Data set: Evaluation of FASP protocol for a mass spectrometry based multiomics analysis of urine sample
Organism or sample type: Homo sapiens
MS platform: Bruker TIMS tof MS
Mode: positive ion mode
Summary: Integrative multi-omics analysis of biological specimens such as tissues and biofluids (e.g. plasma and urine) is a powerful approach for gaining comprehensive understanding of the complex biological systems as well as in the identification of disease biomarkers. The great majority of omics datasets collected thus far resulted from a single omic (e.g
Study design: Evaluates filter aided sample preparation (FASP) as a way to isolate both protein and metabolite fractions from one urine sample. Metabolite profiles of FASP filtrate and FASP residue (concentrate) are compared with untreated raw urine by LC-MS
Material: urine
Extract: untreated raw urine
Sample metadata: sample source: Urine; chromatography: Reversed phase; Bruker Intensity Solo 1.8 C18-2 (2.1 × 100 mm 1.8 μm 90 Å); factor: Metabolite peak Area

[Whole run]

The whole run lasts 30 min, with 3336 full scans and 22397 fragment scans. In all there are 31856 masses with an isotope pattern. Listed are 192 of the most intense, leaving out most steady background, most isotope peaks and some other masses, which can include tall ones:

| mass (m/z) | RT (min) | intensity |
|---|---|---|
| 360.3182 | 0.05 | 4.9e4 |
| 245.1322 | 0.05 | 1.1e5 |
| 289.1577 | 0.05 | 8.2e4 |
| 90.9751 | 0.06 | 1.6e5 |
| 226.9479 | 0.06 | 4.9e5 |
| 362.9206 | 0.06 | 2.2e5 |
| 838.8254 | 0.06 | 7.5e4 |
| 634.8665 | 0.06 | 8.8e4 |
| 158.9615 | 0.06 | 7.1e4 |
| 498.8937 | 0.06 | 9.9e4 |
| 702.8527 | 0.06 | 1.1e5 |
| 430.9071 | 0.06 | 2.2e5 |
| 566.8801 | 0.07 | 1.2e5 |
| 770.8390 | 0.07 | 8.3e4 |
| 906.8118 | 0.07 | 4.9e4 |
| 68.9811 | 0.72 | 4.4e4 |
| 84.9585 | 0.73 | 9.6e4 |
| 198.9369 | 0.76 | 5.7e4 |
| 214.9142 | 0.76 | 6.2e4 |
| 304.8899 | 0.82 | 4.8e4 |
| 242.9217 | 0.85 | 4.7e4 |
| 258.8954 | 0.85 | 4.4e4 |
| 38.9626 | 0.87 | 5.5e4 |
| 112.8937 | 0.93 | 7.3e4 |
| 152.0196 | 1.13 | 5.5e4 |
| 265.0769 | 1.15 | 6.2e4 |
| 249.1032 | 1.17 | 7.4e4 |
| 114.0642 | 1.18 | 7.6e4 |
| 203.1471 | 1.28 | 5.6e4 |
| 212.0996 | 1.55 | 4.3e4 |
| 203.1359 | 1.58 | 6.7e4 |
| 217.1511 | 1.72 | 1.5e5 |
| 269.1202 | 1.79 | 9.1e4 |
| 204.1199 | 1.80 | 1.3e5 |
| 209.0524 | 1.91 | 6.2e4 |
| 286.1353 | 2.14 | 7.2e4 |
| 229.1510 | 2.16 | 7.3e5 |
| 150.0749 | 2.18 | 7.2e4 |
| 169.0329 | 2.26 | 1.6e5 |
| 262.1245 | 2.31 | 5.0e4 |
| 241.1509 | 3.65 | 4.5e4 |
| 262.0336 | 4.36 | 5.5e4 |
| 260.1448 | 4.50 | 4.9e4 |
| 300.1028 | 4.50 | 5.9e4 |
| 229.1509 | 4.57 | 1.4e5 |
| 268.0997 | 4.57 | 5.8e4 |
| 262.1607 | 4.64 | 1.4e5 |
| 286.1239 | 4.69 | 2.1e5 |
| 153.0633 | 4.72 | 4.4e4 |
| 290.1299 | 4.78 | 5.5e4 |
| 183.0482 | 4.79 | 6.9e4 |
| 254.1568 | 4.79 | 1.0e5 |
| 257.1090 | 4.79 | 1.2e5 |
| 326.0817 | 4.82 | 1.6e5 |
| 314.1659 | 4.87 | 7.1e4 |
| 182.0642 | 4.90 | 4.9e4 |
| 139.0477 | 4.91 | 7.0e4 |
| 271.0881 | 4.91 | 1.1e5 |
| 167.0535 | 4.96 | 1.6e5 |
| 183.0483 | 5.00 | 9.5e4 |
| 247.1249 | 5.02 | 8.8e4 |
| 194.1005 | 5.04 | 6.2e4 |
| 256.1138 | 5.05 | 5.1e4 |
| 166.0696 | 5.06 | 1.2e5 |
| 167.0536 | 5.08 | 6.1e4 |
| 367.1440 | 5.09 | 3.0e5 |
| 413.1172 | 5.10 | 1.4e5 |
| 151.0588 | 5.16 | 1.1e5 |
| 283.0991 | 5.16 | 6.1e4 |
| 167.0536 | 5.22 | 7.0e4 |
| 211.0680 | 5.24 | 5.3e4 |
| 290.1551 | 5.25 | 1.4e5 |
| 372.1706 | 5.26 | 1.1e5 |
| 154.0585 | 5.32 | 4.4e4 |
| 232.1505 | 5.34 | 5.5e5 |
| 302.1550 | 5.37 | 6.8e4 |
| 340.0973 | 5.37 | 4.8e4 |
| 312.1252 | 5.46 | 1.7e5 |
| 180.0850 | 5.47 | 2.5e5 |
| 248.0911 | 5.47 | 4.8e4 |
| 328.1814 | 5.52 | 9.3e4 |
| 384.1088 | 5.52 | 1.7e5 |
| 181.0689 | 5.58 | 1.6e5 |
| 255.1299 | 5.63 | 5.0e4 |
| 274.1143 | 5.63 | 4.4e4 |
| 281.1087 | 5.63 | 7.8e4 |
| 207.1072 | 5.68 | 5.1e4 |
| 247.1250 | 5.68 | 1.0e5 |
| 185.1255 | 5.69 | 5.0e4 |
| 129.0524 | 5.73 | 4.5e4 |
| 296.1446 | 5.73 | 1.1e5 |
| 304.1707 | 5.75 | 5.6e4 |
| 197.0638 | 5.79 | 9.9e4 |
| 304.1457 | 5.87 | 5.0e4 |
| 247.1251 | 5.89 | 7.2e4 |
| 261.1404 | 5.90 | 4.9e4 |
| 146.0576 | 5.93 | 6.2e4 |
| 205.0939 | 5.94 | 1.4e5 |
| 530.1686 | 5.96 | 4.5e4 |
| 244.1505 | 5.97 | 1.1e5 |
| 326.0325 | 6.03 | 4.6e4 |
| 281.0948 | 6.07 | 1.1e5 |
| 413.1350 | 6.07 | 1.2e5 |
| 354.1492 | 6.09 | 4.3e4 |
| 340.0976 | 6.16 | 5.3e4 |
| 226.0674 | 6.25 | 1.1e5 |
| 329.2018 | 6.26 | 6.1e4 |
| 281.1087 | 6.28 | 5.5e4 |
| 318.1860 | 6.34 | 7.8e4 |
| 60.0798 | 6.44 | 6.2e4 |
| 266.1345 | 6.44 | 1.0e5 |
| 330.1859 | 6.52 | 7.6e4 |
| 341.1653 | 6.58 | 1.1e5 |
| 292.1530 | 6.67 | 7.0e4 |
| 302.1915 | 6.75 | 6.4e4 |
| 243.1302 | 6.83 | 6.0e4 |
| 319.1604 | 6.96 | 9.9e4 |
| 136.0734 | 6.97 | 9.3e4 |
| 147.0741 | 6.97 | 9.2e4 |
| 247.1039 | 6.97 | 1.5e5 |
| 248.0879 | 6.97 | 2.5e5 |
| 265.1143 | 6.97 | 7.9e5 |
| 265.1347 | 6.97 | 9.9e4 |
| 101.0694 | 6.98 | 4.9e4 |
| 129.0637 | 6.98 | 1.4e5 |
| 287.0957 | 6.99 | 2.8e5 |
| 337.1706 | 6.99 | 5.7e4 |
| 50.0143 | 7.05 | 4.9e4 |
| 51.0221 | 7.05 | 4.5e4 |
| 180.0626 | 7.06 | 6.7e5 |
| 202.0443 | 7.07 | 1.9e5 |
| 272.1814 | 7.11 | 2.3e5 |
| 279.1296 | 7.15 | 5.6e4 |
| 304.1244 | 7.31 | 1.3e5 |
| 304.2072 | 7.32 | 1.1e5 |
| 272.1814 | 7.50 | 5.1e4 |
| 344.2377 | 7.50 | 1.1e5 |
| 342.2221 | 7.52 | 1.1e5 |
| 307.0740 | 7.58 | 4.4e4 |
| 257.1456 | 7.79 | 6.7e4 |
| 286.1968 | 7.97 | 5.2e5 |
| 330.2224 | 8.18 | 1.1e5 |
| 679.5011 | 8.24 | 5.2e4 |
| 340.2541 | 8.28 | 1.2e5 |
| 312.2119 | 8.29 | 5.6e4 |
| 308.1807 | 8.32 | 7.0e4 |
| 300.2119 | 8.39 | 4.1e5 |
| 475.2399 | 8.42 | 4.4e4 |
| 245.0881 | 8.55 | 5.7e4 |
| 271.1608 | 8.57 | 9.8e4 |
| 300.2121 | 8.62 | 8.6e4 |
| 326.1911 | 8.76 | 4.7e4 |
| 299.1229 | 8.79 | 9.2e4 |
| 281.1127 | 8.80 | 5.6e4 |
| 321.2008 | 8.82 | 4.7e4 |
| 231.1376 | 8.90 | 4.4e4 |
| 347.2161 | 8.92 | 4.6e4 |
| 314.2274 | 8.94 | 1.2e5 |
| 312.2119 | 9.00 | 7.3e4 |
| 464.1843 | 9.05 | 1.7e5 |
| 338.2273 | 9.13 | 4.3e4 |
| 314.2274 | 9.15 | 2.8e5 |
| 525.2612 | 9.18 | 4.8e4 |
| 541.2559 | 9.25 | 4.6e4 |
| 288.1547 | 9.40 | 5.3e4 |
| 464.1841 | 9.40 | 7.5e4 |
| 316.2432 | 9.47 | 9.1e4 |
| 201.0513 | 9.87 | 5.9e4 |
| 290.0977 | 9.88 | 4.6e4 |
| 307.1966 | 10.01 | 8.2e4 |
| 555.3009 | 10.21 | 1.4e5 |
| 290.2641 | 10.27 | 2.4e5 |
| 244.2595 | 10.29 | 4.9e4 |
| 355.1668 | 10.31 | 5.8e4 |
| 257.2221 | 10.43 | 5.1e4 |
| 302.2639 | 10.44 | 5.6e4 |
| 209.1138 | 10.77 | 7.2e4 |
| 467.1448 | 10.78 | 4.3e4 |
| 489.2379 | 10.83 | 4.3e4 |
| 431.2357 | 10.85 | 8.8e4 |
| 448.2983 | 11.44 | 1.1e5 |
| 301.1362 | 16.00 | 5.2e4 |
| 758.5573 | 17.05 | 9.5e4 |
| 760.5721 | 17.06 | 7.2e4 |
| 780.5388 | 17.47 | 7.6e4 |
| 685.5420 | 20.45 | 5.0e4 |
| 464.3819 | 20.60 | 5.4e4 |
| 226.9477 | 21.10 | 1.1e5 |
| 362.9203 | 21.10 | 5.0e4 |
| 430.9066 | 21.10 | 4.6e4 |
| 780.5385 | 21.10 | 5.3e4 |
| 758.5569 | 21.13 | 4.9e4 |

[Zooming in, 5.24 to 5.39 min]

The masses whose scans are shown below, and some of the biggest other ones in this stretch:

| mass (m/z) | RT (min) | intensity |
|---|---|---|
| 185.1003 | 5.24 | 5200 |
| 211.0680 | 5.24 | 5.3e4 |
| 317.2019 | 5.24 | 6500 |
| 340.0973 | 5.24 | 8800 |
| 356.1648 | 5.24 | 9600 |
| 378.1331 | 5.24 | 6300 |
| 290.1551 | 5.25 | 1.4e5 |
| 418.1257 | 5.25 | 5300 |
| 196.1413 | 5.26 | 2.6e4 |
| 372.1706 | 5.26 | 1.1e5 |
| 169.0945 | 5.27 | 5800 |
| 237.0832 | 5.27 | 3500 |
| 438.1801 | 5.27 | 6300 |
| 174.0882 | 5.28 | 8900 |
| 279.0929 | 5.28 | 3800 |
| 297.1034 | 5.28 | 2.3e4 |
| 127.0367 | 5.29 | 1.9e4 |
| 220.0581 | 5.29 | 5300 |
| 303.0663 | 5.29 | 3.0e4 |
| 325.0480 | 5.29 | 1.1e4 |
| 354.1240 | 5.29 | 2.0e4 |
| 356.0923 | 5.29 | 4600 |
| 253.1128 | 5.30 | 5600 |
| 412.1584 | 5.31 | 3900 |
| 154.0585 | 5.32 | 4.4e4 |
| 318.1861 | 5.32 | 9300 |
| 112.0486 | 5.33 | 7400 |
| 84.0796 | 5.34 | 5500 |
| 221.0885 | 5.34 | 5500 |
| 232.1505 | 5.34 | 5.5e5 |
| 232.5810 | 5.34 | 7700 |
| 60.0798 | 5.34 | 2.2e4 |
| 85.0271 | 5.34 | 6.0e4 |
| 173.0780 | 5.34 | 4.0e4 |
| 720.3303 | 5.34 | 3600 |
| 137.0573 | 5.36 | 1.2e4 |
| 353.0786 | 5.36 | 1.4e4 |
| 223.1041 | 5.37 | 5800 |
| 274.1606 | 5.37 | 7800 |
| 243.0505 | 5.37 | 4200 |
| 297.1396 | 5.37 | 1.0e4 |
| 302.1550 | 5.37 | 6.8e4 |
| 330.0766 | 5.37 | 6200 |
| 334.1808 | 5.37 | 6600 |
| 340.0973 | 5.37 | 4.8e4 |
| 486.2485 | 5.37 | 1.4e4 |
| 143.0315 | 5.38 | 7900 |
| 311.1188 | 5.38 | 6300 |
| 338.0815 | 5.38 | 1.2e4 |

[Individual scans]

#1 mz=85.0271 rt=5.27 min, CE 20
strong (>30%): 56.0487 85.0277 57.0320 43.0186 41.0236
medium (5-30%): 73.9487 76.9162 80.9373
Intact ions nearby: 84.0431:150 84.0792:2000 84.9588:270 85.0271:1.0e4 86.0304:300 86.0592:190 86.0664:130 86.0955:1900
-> Losses from the precursor: CO to 57.0320. Ion formula C4H5O2+; adduct and structure open. May be an in-source fragment.

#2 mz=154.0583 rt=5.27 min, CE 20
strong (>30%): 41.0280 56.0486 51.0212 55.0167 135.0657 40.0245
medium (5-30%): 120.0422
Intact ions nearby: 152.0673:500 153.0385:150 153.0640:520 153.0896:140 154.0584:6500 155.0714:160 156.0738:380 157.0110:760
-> Tentative composition C6H8N3O2+. A better scan would help confirm this.

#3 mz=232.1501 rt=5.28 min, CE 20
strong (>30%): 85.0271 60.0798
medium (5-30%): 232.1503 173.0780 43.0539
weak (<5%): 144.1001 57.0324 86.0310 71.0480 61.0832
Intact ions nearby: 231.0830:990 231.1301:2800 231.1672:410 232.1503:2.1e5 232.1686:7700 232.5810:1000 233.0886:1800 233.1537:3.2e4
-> Losses from the precursor: C3H9N to 173.0780. Tentative composition C11H22NO4+. A better scan would help confirm this. Confidence 0.88.

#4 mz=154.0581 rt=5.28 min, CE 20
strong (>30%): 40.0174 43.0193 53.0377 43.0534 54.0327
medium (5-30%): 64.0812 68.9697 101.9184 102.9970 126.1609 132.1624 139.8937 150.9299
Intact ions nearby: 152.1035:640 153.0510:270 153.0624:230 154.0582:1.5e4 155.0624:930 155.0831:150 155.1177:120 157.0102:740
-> Tentative composition C6H8N3O2+. A better scan would help confirm this. Confidence 0.70.

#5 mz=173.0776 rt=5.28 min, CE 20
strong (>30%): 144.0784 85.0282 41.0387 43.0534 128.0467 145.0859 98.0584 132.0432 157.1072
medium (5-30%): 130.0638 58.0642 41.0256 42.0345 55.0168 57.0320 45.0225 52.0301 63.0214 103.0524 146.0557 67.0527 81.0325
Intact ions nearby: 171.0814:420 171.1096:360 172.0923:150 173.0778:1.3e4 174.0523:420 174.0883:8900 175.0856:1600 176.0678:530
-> Appears at about the same time as scan 3, whose fragments include this mass, so it may be a piece broken off in the ion source. Without that clue: Ion formula C8H13O4+; adduct and structure open. A better scan would help confirm this. Confidence 0.97.
Chance of each structure for C8H12O4 [M+H]+: (5-oxooxolan-3-yl) 2-methylpropanoate, CC(C)C(=O)OC1COC(=O)C1 0.10 | (5-oxooxolan-2-yl) 2-methylpropanoate, CC(C)C(=O)OC1CCC(=O)O1 0.03 | propyl 5-oxooxolane-2-carboxylate, CCCOC(=O)C1CCC(=O)O1 0.03 | not listed 0.84

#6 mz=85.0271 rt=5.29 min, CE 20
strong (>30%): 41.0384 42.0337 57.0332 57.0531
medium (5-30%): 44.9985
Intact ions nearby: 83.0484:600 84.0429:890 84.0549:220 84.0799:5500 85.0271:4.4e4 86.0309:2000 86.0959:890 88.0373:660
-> Comes out with scan 3, whose fragments include this mass, so it may be a piece broken off in the ion source. Without that clue: Losses from the precursor: CO to 57.0332, CO2 to 41.0384. Peaks explained: 57.0332 C3H5O+, 44.9985 CHO2+, 41.0384 C3H5+. C4H5O2+; most likely C4H4O2 as [M+H]+. No structure assigned. Confidence 0.79.
Chance of each structure for C4H6O3 [M+H-H2O]+: 2-Oxobutyric acid, CCC(=O)C(=O)O 0.06 | T-HCA, O=C(O)C=CCO 0.05 | not listed 0.89

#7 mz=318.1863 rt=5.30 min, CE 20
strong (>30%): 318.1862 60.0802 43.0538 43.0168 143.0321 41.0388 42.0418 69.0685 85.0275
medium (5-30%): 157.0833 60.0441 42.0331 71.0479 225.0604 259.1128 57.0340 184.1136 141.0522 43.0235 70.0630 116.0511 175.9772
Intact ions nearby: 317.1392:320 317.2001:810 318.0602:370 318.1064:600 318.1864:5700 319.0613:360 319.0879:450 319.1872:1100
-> Losses from the precursor: C3H9N to 259.1128. Tentative composition C15H28NO6+. A better scan would help confirm this. Confidence 0.76.

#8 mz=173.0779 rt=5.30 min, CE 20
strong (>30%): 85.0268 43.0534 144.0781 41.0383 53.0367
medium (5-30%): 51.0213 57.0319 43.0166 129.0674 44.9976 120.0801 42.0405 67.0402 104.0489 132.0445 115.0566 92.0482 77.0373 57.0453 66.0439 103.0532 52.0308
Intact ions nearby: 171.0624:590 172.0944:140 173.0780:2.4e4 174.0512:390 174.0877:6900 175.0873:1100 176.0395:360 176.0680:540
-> Elutes with scan 3, whose fragments include this mass, so it may be a piece broken off in the ion source. Going by this scan only: Small ions: 57.0319 C3H5O+, 43.0534 C3H7+, 43.0166 C2H3O+. Ranked ion formulas (unconfirmed): C8H13O4+, score 0.31. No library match.

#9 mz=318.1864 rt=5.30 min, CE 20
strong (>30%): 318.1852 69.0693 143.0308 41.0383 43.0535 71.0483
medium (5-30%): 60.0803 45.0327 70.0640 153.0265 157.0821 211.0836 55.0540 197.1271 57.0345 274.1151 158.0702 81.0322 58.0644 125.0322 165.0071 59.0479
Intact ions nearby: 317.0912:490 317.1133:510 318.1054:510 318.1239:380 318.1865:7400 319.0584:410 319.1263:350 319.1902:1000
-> Small ions: 69.0693 C5H9+, 60.0803 C3H10N+, 45.0327 C2H5O+, 43.0535 C3H7+, 41.0383 C3H5+. No confident formula. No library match.

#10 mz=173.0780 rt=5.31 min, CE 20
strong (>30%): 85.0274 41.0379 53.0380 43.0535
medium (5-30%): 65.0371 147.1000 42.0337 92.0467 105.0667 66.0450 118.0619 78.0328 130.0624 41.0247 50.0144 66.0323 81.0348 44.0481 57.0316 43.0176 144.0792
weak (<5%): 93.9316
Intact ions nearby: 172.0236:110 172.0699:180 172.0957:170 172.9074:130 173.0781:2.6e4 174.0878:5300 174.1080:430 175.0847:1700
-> Appears at about the same time as scan 3, which has this ion among its fragments, so it may be a piece broken off in the ion source. Going by this scan only: Losses from the precursor: C5H8O4 to 41.0379. Ion formula C8H13O4+; adduct and structure open. A better scan would help confirm this. Confidence 0.95.
Chance of each structure for C8H12O4 [M+H]+: (5-oxooxolan-3-yl) 2-methylpropanoate, CC(C)C(=O)OC1COC(=O)C1 0.10 | (5-oxooxolan-2-yl) 2-methylpropanoate, CC(C)C(=O)OC1CCC(=O)O1 0.03 | propyl 5-oxooxolane-2-carboxylate, CCCOC(=O)C1CCC(=O)O1 0.03 | not listed 0.84

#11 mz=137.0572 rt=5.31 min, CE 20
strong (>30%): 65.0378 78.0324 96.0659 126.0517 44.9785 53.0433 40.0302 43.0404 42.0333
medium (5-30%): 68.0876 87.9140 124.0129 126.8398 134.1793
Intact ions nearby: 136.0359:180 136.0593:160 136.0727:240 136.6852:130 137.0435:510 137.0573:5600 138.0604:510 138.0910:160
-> Ion formula C8H9O2+; adduct and structure open. A better scan would help confirm this. Some main peaks are unassigned, so the spectrum may be mixed.

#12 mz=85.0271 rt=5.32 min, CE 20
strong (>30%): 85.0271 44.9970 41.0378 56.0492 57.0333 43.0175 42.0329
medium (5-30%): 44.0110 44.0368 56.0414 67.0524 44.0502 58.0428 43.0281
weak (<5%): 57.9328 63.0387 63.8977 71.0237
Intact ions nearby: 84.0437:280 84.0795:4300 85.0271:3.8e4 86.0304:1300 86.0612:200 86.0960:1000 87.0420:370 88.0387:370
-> Elutes with scan 3, whose fragments include this mass, so it may be a piece broken off in the ion source. Going by this scan only: Losses from the precursor: CO to 57.0333, C2H2O to 43.0175, CO2 to 41.0378. Tentative composition C4H5O2+. Confidence 0.53.

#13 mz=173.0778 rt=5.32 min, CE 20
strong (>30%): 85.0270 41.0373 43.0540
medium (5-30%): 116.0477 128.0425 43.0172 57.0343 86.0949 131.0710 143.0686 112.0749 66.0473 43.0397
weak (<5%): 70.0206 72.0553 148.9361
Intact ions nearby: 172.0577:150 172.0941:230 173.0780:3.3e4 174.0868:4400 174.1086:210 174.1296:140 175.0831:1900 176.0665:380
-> Elutes with scan 3, whose fragments include this mass, so it may be a piece broken off in the ion source. From this scan alone: Losses from the precursor: CH2O to 143.0686, C5H8O4 to 41.0373. Small ions: 43.0540 C3H7+, 41.0373 C3H5+. No confident formula. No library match.

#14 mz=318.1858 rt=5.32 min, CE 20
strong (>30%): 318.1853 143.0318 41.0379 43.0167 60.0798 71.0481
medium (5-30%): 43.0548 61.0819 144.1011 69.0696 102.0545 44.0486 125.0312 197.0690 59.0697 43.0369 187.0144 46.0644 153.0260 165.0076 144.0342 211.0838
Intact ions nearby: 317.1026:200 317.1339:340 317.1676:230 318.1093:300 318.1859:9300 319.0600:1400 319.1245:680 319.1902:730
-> Small ions: 69.0696 C5H9+, 60.0798 C3H10N+, 43.0548 C3H7+, 43.0167 C2H3O+, 41.0379 C3H5+. No confident formula. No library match.

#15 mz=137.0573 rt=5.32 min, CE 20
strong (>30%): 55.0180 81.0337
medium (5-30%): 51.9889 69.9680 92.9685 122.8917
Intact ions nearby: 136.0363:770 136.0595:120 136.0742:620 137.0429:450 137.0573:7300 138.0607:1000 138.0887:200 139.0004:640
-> Ion formula C8H9O2+; adduct and structure open. A better scan would help confirm this. Confidence 0.95.
Chance of each structure for C8H8O2 [M+H]+: Benzyl formate, O=COCc1ccccc1 0.20 | Phenylacetic acid, O=C(O)Cc1ccccc1 0.04 | not listed 0.76

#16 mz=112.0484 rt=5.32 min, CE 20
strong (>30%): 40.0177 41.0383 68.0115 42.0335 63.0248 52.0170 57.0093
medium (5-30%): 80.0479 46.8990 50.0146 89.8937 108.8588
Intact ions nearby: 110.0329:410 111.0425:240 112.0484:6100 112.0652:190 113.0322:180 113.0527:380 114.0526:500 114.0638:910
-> C4H6N3O+; most likely C4H5N3O as [M+H]+. No structure assigned. A better scan would help confirm this. Confidence 0.89.
Chance of each structure for C4H5N3O [M+H]+: Cytosine, N=c1ccnc(O)[nH]1 0.26 | not listed 0.74

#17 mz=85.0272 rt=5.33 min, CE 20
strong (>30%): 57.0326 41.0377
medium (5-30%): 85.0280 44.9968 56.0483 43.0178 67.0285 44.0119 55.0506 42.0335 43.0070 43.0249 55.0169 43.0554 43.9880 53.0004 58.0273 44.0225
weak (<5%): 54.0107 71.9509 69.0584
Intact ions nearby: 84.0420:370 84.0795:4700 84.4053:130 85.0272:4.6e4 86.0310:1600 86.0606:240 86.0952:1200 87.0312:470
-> Elutes with scan 3, whose fragments include this mass, so it may be a piece broken off in the ion source. From this scan alone: Losses from the precursor: CO to 57.0326, C2H2O to 43.0178, CO2 to 41.0377. Tentative composition C4H5O2+. Confidence 0.53.

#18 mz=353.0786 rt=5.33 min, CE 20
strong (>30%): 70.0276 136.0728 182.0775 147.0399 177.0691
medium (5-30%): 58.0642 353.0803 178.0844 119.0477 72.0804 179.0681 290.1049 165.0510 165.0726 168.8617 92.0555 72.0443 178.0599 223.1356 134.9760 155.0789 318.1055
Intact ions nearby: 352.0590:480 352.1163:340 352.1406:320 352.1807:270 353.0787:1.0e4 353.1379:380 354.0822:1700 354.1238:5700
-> Small ions: 72.0804 C4H10N+, 72.0443 C3H6NO+, 70.0276 C3H4NO+, 58.0642 C3H8N+. Ranked ion formulas (unconfirmed): C15H17N2O6S+, score 0.33. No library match.

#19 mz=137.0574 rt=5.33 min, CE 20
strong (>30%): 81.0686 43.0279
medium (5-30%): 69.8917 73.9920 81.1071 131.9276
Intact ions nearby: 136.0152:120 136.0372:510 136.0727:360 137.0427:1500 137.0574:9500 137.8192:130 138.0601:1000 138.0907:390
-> Ion formula C8H9O2+; adduct and structure open. A better scan would help confirm this. Some main peaks are unassigned, so the spectrum may be mixed.

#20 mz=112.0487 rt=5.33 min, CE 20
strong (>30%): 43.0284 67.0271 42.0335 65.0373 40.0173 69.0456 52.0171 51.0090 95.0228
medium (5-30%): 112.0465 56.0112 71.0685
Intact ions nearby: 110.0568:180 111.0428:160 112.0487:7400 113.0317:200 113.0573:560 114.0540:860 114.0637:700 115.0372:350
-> [M+H]+ of C4H5N3O. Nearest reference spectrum Cytosine, Nc1cc[nH]c(=O)n1; the fit is partial, so an isomer is as likely. Belongs to Diazines.

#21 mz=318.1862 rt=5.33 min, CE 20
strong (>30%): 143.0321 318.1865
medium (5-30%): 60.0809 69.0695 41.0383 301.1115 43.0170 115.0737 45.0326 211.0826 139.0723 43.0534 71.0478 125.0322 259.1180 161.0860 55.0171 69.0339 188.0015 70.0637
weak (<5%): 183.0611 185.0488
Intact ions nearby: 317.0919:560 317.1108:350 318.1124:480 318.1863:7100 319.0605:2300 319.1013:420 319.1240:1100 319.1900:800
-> Tentative composition C15H28NO6+. A better scan would help confirm this. Confidence 0.76.

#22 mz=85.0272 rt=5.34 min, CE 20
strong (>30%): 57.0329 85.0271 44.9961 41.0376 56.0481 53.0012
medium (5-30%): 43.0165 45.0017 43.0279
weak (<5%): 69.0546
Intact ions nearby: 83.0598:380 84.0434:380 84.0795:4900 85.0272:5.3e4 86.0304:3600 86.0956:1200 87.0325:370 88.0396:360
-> Comes out with scan 3, which has this ion among its fragments, so it may be a piece broken off in the ion source. Going by this scan only: Losses from the precursor: CO to 57.0329, CH4O to 53.0012, C2H2O to 43.0165, CO2 to 41.0376. Assigned ions: 57.0329 C3H5O+, 44.9961 CHO2+, 41.0376 C3H5+. Tentative composition C4H5O2+. Confidence 0.53.

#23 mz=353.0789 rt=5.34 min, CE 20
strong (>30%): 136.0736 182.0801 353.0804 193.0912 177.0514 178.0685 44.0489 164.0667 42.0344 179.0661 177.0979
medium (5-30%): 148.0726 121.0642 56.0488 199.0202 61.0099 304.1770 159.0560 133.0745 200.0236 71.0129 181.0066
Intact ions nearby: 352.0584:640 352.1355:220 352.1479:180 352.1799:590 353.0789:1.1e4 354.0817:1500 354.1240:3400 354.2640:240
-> Small ions: 71.0129 C3H3O2+, 56.0488 C3H6N+, 44.0489 C2H6N+, 42.0344 C2H4N+. Ranked ion formulas (unconfirmed): C15H17N2O6S+, score 0.15. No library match.

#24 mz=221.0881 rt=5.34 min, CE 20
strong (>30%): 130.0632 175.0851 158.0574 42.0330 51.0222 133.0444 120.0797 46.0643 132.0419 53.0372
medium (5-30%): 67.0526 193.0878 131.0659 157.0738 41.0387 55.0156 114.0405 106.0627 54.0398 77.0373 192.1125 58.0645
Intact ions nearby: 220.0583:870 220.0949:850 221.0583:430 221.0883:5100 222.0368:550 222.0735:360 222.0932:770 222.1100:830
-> Losses from the precursor: CH2O2 + H2O to 157.0738. C9H14N2NaO3+; most likely C9H14N2O3 as [M+Na]+. No structure assigned. Another ion of the same compound would help confirm this. Confidence 0.79.

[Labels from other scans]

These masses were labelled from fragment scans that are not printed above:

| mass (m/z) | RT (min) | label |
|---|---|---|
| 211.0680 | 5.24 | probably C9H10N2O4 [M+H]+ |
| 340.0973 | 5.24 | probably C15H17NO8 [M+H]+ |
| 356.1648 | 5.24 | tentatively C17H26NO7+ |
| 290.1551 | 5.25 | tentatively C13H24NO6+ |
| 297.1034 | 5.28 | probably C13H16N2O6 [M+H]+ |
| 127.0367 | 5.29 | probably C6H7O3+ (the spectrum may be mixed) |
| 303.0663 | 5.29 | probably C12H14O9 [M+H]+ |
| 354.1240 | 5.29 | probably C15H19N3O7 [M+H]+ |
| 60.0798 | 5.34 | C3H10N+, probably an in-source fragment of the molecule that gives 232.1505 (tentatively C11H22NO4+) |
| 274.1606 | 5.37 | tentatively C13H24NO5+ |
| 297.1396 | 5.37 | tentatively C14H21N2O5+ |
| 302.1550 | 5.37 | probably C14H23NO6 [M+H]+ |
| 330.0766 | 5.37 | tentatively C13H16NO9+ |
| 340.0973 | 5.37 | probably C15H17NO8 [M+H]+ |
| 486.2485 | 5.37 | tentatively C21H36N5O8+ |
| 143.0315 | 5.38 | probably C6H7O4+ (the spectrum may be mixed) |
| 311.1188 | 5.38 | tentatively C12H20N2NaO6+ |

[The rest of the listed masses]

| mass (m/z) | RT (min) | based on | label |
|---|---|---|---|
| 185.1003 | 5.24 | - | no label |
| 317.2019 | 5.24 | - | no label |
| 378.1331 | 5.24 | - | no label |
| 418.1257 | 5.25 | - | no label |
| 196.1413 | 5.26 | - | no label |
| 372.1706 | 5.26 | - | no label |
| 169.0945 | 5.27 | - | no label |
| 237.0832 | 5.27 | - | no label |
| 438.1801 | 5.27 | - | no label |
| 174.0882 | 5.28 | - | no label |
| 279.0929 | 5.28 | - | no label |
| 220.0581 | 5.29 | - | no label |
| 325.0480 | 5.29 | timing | probably [M+Na]+ of the molecule that gives 303.0663 (C12H14O9) |
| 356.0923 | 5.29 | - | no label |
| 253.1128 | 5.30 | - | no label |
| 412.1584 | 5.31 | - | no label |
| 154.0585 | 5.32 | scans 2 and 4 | tentatively C6H8N3O2+ |
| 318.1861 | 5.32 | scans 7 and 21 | tentatively C15H28NO6+ |
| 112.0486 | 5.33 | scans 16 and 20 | tentatively Cytosine or an isomer, C4H5N3O [M+H]+ |
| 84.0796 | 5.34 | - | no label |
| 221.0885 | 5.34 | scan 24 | probably C9H14N2O3 [M+Na]+ |
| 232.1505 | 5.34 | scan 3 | tentatively C11H22NO4+ |
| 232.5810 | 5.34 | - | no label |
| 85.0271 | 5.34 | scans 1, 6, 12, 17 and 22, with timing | C4H5O2+, probably an in-source fragment of the molecule that gives 232.1505 (tentatively C11H22NO4+) |
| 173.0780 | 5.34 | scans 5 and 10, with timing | C8H13O4+, probably an in-source fragment of the molecule that gives 232.1505 (tentatively C11H22NO4+) |
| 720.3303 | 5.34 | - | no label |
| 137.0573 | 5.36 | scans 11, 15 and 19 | probably C8H9O2+ (the spectrum may be mixed) |
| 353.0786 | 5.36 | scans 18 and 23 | no label |
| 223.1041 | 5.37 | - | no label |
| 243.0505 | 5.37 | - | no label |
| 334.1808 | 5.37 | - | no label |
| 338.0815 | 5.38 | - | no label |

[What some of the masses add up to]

- At 5.29 min, 2 masses probably come from one molecule, C12H14O9: 303.0663 [M+H]+ and 325.0480 [M+Na]+.